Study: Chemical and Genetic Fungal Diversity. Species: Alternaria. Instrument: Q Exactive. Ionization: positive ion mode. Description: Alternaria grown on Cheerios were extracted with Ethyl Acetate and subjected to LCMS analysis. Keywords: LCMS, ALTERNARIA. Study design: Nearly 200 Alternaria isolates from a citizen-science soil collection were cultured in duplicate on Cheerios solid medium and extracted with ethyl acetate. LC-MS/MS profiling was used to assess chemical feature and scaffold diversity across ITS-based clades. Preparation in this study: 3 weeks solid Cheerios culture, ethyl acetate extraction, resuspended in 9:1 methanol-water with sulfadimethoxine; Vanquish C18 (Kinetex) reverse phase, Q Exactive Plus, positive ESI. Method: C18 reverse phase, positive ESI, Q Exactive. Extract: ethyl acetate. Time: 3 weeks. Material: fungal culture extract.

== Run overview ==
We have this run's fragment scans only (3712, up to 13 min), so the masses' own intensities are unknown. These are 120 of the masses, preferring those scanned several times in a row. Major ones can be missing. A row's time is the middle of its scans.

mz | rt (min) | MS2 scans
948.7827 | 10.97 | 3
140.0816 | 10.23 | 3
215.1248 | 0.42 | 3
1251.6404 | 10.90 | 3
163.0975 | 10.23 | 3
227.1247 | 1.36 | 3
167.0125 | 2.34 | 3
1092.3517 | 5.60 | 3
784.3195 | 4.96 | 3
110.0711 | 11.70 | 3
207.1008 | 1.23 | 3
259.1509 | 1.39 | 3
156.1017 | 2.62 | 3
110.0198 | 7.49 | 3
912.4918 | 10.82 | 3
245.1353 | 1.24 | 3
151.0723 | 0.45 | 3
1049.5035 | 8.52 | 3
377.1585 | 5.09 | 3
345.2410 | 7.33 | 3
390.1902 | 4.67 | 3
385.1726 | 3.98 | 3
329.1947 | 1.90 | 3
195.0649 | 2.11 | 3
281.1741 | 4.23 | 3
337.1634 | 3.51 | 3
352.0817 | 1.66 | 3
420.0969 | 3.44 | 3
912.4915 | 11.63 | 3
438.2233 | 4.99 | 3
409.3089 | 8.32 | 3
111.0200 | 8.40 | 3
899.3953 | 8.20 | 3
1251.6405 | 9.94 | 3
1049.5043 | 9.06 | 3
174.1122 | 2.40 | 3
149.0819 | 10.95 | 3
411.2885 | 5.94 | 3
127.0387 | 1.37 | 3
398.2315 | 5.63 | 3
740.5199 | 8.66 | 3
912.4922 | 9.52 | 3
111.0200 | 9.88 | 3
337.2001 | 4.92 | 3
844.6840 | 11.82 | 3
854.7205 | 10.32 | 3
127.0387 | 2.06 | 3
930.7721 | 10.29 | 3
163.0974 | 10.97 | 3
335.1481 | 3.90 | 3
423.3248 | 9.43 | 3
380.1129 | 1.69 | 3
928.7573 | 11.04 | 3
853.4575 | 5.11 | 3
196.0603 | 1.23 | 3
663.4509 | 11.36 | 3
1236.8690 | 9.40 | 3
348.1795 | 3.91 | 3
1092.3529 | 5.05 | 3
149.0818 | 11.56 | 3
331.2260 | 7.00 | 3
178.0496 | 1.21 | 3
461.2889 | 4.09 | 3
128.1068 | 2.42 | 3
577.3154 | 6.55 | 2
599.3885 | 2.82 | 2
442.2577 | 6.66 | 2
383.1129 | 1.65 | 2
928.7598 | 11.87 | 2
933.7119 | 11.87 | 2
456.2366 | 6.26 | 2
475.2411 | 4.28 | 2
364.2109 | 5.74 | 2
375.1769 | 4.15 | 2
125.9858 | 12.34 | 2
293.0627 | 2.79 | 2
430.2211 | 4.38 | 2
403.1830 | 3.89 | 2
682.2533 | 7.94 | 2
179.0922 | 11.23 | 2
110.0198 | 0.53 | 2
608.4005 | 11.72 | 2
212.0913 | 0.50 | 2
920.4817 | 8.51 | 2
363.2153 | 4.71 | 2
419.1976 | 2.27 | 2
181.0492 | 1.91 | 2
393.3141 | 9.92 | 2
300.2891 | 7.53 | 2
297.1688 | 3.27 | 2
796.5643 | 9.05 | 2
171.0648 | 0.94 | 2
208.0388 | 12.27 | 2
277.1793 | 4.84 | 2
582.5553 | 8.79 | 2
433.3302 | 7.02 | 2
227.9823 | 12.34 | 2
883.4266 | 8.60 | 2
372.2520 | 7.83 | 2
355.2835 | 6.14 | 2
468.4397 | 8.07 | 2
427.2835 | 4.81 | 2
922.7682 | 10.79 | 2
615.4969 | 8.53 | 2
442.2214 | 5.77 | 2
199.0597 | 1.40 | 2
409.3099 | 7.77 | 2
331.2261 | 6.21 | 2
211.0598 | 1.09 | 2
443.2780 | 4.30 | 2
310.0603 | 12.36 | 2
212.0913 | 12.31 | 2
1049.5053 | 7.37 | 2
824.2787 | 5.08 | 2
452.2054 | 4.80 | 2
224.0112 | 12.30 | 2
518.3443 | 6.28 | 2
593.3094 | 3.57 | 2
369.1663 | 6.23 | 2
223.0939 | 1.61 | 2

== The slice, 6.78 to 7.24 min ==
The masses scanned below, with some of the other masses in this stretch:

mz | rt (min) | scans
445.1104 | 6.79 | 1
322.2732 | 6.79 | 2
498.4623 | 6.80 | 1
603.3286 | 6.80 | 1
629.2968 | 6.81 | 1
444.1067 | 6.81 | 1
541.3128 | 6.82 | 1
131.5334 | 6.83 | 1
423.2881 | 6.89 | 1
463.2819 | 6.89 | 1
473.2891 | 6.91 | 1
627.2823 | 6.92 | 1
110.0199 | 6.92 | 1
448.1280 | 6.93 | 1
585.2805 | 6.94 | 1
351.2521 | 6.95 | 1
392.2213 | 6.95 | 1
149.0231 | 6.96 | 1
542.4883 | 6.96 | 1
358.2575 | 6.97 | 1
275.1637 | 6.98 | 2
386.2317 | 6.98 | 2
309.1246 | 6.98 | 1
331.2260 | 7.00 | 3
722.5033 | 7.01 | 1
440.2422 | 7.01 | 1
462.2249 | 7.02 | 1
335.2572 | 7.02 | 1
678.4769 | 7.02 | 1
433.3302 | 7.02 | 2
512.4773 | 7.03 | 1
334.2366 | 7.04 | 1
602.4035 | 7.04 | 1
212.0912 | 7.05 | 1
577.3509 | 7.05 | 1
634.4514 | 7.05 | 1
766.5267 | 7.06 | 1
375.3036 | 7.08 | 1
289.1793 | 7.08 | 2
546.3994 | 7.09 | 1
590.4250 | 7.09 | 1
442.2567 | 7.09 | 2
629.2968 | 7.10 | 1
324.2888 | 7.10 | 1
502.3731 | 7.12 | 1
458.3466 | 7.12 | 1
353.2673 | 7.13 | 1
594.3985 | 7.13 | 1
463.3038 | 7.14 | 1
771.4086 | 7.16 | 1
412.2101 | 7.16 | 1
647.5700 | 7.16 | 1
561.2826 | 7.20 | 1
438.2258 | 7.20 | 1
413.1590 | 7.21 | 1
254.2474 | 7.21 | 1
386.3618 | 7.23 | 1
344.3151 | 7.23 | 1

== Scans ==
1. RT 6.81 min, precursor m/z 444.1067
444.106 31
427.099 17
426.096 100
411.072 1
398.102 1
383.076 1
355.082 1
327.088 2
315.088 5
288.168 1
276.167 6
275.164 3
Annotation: C25H18NO7+; most likely C25H17NO7 as [M+H]+. No structure assigned. Estimated probability 0.74.
Candidates for C25H17NO7 [M+H]+, with the chance of each:
- COc1ccc2c3c(n(-c4ccc(O)c(C(=O)O)c4)c(=O)c2c1OC)-c1ccccc1C3=O 0.35
- other 0.65
Assigned peaks:
- 426.096 C25H16NO6+ (H2O lost)
- 444.106 precursor

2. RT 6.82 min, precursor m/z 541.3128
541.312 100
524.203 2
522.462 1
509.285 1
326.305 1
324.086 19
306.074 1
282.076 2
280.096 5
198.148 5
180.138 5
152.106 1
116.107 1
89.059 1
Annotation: Ion formula C30H46NaO7+; adduct and structure open. This scan alone may not settle the call.

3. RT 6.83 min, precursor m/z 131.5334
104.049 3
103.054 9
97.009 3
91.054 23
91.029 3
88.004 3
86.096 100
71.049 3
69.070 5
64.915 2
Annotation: No confident formula. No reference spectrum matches.

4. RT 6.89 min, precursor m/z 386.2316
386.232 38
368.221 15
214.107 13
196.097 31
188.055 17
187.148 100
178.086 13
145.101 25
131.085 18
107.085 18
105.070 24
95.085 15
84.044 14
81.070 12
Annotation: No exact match. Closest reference: Altersetin, CC=CC=CC1C=CC2CC(C)CCC2C1(C)C(O)=C1C(=O)C(C(C)O)N=C1O ([M+H]+ 400.2482), shifted by -14.0157 (-CH2). So [M+H]+ of C23H31NO4. Likely change: one CH2 fewer (demethylated form or lower homolog). Treat the relationship as a lead only.
Assigned peaks:
- 81.070 C6H9+
- 84.044 C4H6NO+
- 95.085 C7H11+
- 105.070 C8H9+
- 107.085 C8H11+
- 131.085 C10H11+
- 145.101 C11H13+
- 178.086 C10H12NO2+
- 187.148 C14H19+ (C9H13NO4 lost)
- 196.097 C10H14NO3+ (C13H18O lost)
- 368.221 C23H30NO3+ (H2O lost)
- 386.232 precursor

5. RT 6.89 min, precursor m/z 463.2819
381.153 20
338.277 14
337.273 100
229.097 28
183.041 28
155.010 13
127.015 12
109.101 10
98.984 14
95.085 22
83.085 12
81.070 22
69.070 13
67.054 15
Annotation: C23H44O7P+; most likely C23H43O7P as [M+H]+. No structure assigned. Estimated probability 0.94.
Candidates for C23H43O7P [M+H]+, with the chance of each:
- CCCCCC=CCC=CCCCCCCCC(=O)OCC(O)COP(=O)(O)OCC 0.50
- CCCCCC=CCC=CCCCCCCCC(=O)OC(CO)COP(=O)(O)OCC (in silico) 0.03
- other 0.47
Assigned peaks:
- 67.054 C5H7+
- 69.070 C5H9+
- 81.070 C6H9+
- 83.085 C6H11+
- 95.085 C7H11+
- 98.984 H4O4P+
- 109.101 C8H13+
- 127.015 C2H8O4P+
- 155.010 C3H8O5P+
- 183.041 C5H12O5P+
- 337.273 C21H37O3+ (C2H7O4P lost)

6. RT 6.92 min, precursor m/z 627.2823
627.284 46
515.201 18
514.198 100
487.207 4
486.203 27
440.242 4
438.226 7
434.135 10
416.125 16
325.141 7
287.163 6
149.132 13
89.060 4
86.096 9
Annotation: By mass alone: 149.132 C11H17+, 86.096 C5H12N+. No confident formula. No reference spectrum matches.

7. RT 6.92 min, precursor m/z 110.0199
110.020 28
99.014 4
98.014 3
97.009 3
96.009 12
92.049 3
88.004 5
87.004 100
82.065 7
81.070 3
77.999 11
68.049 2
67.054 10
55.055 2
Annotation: No confident formula. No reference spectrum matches.

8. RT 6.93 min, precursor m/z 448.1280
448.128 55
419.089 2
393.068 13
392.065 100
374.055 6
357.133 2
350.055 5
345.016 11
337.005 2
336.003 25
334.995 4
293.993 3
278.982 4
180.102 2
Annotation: Likely metal adduct ion. Estimated probability 0.50.

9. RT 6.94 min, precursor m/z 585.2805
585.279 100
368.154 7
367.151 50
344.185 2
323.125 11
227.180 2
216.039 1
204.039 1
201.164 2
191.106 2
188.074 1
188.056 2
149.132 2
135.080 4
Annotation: By mass alone: 135.080 C9H11O+. No confident formula. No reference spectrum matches.

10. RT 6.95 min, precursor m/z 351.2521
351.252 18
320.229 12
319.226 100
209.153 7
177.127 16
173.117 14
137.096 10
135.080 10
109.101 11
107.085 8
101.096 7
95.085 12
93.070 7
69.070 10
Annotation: C21H35O4+; most likely C21H34O4 as [M+H]+. No structure assigned. Estimated probability 0.81.
Assigned peaks:
- 69.070 C5H9+
- 93.070 C7H9+
- 95.085 C7H11+
- 101.096 C6H13O+
- 107.085 C8H11+
- 109.101 C8H13+
- 135.080 C9H11O+
- 137.096 C9H13O+
- 173.117 C9H17O3+ (C12H18O lost)
- 177.127 C12H17O+ (C9H18O3 lost)
- 209.153 C13H21O2+ (C8H14O2 lost)
- 319.226 C20H31O3+ (CH4O lost)
- 351.252 precursor

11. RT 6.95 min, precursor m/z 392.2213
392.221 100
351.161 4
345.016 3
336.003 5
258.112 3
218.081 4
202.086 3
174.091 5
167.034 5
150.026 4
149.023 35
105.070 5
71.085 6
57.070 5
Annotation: Best ion formula, uncertain: C25H30NO3+. Estimated probability 0.76.
Assigned peaks:
- 57.070 C4H9+
- 71.085 C5H11+
- 105.070 C8H9+
- 149.023 C8H5O3+
- 174.091 C11H12NO+
- 202.086 C12H12NO2+ (C13H18O lost)
- 218.081 C12H12NO3+ (C13H18 lost)
- 258.112 C15H16NO3+ (C10H14 lost)
- 392.221 precursor

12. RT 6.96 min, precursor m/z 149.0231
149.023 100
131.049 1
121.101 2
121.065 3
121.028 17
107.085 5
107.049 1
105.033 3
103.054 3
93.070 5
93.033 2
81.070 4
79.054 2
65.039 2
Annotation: Ion formula C8H5O3+; adduct and structure open. Estimated probability 1.00.
Assigned peaks:
- 65.039 C5H5+ (C3O3 lost)
- 93.033 C6H5O+ (C2O2 lost)
- 105.033 C7H5O+ (CO2 lost)
- 121.028 C7H5O2+ (CO lost)
- 149.023 precursor

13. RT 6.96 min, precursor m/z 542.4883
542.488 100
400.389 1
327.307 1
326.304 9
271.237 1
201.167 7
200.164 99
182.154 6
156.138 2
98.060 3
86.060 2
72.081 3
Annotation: Best ion formula, uncertain: C31H64N3O4+. Estimated probability 0.58.
Assigned peaks:
- 182.154 C11H20NO+
- 200.164 C11H22NO2+
- 326.304 C20H40NO2+
- 542.488 precursor

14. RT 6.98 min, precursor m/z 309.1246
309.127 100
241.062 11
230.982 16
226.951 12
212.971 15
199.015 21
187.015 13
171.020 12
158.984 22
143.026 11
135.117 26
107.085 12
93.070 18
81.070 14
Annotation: Mass differences fit C5H8 to 241.062. By mass alone: 135.117 C10H15+, 107.085 C8H11+, 93.070 C7H9+, 81.070 C6H9+. Ranked ion formulas (unconfirmed): C17H22ClO3+, score 0.10. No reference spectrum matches.

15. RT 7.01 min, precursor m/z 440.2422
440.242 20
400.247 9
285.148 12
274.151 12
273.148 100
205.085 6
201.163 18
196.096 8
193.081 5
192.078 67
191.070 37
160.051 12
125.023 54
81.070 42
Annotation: Ranked ion formulas (unconfirmed): C26H34NO5+, score 0.88. Assuming C26H34NO5+: peaks explained: 285.148 C18H21O3+, 273.148 C17H21O3+, 205.085 C12H13O3+, 201.163 C15H21+, 196.096 C10H14NO3+, 191.070 C11H11O3+, 125.023 C6H5O3+, 81.070 C6H9+. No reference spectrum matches.

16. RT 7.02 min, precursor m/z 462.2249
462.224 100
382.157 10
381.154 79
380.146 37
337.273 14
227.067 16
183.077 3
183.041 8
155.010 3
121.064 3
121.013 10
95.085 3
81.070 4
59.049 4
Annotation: By mass alone: 81.070 C6H9+. Ranked ion formulas (unconfirmed): C21H37NO8P+, score 0.20. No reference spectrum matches.

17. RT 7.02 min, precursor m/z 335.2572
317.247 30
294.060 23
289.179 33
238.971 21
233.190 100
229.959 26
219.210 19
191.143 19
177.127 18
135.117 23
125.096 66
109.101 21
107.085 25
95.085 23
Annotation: Ion formula C21H35O3+; adduct and structure open. Estimated probability 0.99.
Assigned peaks:
- 95.085 C7H11+
- 107.085 C8H11+
- 109.101 C8H13+
- 125.096 C8H13O+
- 135.117 C10H15+
- 177.127 C12H17O+ (C9H18O2 lost)
- 191.143 C13H19O+ (C8H16O2 lost)
- 219.210 C16H27+ (C5H8O3 lost)
- 233.190 C16H25O+ (C5H10O2 lost)
- 317.247 C21H33O2+ (H2O lost)

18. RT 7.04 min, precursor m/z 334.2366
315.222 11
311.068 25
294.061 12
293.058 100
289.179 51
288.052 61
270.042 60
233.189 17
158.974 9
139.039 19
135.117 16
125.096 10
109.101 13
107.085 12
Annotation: Best ion formula, uncertain: C20H32NO3+. Some main peaks are unassigned, so the spectrum may be mixed.

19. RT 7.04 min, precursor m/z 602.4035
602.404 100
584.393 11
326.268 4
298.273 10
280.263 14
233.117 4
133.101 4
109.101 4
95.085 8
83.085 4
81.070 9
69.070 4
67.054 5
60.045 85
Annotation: Best ion formula, uncertain: C35H56NO7+. Estimated probability 0.81.
Assigned peaks:
- 60.045 C2H6NO+
- 67.054 C5H7+
- 69.070 C5H9+
- 81.070 C6H9+
- 83.085 C6H11+
- 95.085 C7H11+
- 109.101 C8H13+
- 133.101 C10H13+
- 233.117 C14H17O3+
- 280.263 C18H34NO+
- 298.273 C18H36NO2+
- 326.268 C19H36NO3+
- 584.393 C35H54NO6+ (H2O lost)
- 602.404 precursor

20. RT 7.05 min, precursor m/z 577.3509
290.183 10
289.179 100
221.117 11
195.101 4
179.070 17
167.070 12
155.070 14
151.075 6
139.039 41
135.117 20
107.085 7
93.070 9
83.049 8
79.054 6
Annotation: Ion formula C36H49O6+; adduct and structure open. Estimated probability 0.94.
Assigned peaks:
- 79.054 C6H7+
- 83.049 C5H7O+
- 93.070 C7H9+
- 107.085 C8H11+
- 135.117 C10H15+
- 139.039 C7H7O3+
- 151.075 C9H11O2+
- 155.070 C8H11O3+
- 167.070 C9H11O3+
- 179.070 C10H11O3+
- 195.101 C11H15O3+
- 221.117 C13H17O3+
- 289.179 C18H25O3+

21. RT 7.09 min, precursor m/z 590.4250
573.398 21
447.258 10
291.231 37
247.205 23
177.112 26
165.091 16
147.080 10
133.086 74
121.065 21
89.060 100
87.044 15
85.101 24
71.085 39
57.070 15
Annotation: Ion formula C31H60NO9+; adduct and structure open. Estimated probability 1.00. Likely class: Phenol ethers.
Assigned peaks:
- 57.070 C4H9+
- 71.085 C5H11+
- 85.101 C6H13+
- 87.044 C4H7O2+
- 121.065 C8H9O+
- 147.080 C10H11O+
- 165.091 C10H13O2+
- 247.205 C17H27O+
- 291.231 C19H31O2+
- 447.258 C22H39O9+ (C9H21N lost)
- 573.398 C31H57O9+ (NH3 lost)

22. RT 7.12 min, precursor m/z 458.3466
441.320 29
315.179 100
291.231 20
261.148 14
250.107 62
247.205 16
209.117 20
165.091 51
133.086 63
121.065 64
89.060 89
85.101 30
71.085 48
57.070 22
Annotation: Ion formula C25H48NO6+; adduct and structure open. Estimated probability 1.00. Likely class: Benzene and substituted derivatives.
Assigned peaks:
- 57.070 C4H9+
- 71.085 C5H11+
- 85.101 C6H13+
- 121.065 C8H9O+
- 165.091 C10H13O2+
- 209.117 C12H17O3+
- 247.205 C17H27O+
- 315.179 C16H27O6+ (C9H21N lost)
- 441.320 C25H45O6+ (NH3 lost)

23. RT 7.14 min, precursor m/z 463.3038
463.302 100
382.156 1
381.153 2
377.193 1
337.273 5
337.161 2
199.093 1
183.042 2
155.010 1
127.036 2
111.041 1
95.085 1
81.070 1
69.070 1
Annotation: Best ion formula, uncertain: C27H43O6+. This scan alone may not settle the call.

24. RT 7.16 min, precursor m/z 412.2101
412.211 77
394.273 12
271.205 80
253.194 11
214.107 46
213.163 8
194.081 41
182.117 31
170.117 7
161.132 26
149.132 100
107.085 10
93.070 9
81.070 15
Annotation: By mass alone: 170.117 C9H16NO2+, 161.132 C12H17+, 149.132 C11H17+, 107.085 C8H11+, 93.070 C7H9+, 81.070 C6H9+. Ranked ion formulas (unconfirmed): C24H30NO5+, score 0.29. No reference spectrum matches.

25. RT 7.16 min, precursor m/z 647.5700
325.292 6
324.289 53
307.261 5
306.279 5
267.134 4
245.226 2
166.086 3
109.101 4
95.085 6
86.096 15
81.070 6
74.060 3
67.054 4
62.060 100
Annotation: Ion formula C40H75N2O4+; adduct and structure open. Estimated probability 0.94.
Assigned peaks:
- 62.060 C2H8NO+
- 81.070 C6H9+
- 86.096 C5H12N+
- 95.085 C7H11+
- 306.279 C20H36NO+
- 324.289 C20H38NO2+

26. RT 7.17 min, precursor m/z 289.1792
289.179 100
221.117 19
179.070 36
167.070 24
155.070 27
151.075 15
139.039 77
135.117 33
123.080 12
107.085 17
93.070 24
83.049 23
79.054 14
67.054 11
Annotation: Ion formula C18H25O3+; adduct and structure open. Estimated probability 1.00.
Assigned peaks:
- 67.054 C5H7+
- 79.054 C6H7+
- 83.049 C5H7O+
- 93.070 C7H9+ (C11H16O3 lost)
- 107.085 C8H11+ (C10H14O3 lost)
- 123.080 C8H11O+ (C10H14O2 lost)
- 135.117 C10H15+ (C8H10O3 lost)
- 139.039 C7H7O3+ (C11H18 lost)
- 151.075 C9H11O2+ (C9H14O lost)
- 155.070 C8H11O3+ (C10H14 lost)
- 167.070 C9H11O3+ (C9H14 lost)
- 179.070 C10H11O3+ (C8H14 lost)
- 221.117 C13H17O3+ (C5H8 lost)
- 289.179 precursor

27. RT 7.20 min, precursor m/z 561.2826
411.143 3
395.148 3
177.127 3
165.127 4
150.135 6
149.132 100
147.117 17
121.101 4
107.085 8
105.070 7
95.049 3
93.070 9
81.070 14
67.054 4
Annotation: Ranked ion formulas (unconfirmed): C34H41O7+, score 0.54. Assuming C34H41O7+: assigned product ions: 149.132 C11H17+, 147.117 C11H15+, 121.101 C9H13+, 107.085 C8H11+, 105.070 C8H9+, 93.070 C7H9+, 81.070 C6H9+, 67.054 C5H7+. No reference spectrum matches.

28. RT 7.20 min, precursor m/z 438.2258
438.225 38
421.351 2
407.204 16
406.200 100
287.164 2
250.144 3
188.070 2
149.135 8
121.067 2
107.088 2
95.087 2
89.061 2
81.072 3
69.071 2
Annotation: Mass differences fit CH4O to 406.200. Ranked ion formulas (unconfirmed): C26H32NO5+, score 0.15. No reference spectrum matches.

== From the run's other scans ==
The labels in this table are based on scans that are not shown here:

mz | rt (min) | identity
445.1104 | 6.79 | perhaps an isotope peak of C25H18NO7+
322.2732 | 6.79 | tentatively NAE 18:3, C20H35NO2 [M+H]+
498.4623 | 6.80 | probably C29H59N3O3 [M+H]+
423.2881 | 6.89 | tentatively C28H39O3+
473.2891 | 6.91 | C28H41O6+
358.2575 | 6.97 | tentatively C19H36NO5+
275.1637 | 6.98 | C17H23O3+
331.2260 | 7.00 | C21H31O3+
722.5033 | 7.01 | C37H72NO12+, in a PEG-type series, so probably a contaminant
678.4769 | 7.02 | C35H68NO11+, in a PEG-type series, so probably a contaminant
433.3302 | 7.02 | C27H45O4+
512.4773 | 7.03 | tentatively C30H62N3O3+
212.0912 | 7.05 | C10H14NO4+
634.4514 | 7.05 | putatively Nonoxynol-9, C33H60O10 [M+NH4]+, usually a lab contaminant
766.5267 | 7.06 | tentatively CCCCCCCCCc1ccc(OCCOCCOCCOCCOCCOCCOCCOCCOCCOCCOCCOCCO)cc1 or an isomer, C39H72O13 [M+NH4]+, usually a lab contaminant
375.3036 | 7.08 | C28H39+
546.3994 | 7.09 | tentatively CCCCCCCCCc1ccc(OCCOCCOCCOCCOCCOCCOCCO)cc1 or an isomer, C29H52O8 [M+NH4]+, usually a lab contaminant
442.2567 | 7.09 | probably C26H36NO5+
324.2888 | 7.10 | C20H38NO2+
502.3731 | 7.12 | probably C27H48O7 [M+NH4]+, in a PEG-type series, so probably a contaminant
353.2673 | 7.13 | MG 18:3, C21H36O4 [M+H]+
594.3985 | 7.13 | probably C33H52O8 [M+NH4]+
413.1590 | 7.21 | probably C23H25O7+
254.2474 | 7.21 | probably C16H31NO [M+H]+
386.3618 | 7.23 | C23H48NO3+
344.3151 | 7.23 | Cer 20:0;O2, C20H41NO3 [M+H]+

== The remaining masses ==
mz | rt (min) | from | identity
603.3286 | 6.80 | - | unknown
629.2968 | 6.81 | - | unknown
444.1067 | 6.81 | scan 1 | probably C25H17NO7 [M+H]+
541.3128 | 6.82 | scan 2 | probably C30H46NaO7+
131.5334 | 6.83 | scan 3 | unknown
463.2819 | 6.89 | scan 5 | probably C23H43O7P [M+H]+
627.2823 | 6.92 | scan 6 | unknown
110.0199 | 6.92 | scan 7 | unknown
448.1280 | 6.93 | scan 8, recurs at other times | probably a metal adduct ion (perhaps background, or a peak's tail)
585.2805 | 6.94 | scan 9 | unknown
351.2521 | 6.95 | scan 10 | probably C21H34O4 [M+H]+
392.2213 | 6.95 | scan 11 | tentatively C25H30NO3+
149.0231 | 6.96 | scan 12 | C8H5O3+
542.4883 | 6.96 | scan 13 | tentatively C31H64N3O4+
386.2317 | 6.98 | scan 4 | probably C23H31NO4 [M+H]+
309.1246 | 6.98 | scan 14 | unknown
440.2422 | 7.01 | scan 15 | unknown
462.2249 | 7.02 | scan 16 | unknown
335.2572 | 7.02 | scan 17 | C21H35O3+
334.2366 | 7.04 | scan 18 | tentatively C20H32NO3+ (the spectrum may be mixed)
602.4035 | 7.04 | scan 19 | tentatively C35H56NO7+
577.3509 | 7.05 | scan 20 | C36H49O6+
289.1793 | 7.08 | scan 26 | C18H25O3+
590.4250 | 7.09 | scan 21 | C31H60NO9+, in a PEG-type series, so probably a contaminant
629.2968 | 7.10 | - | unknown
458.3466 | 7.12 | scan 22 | C25H48NO6+
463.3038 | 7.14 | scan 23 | tentatively C27H43O6+
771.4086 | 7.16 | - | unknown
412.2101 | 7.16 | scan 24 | unknown
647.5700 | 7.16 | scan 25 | C40H75N2O4+
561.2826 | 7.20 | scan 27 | unknown
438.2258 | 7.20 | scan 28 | unknown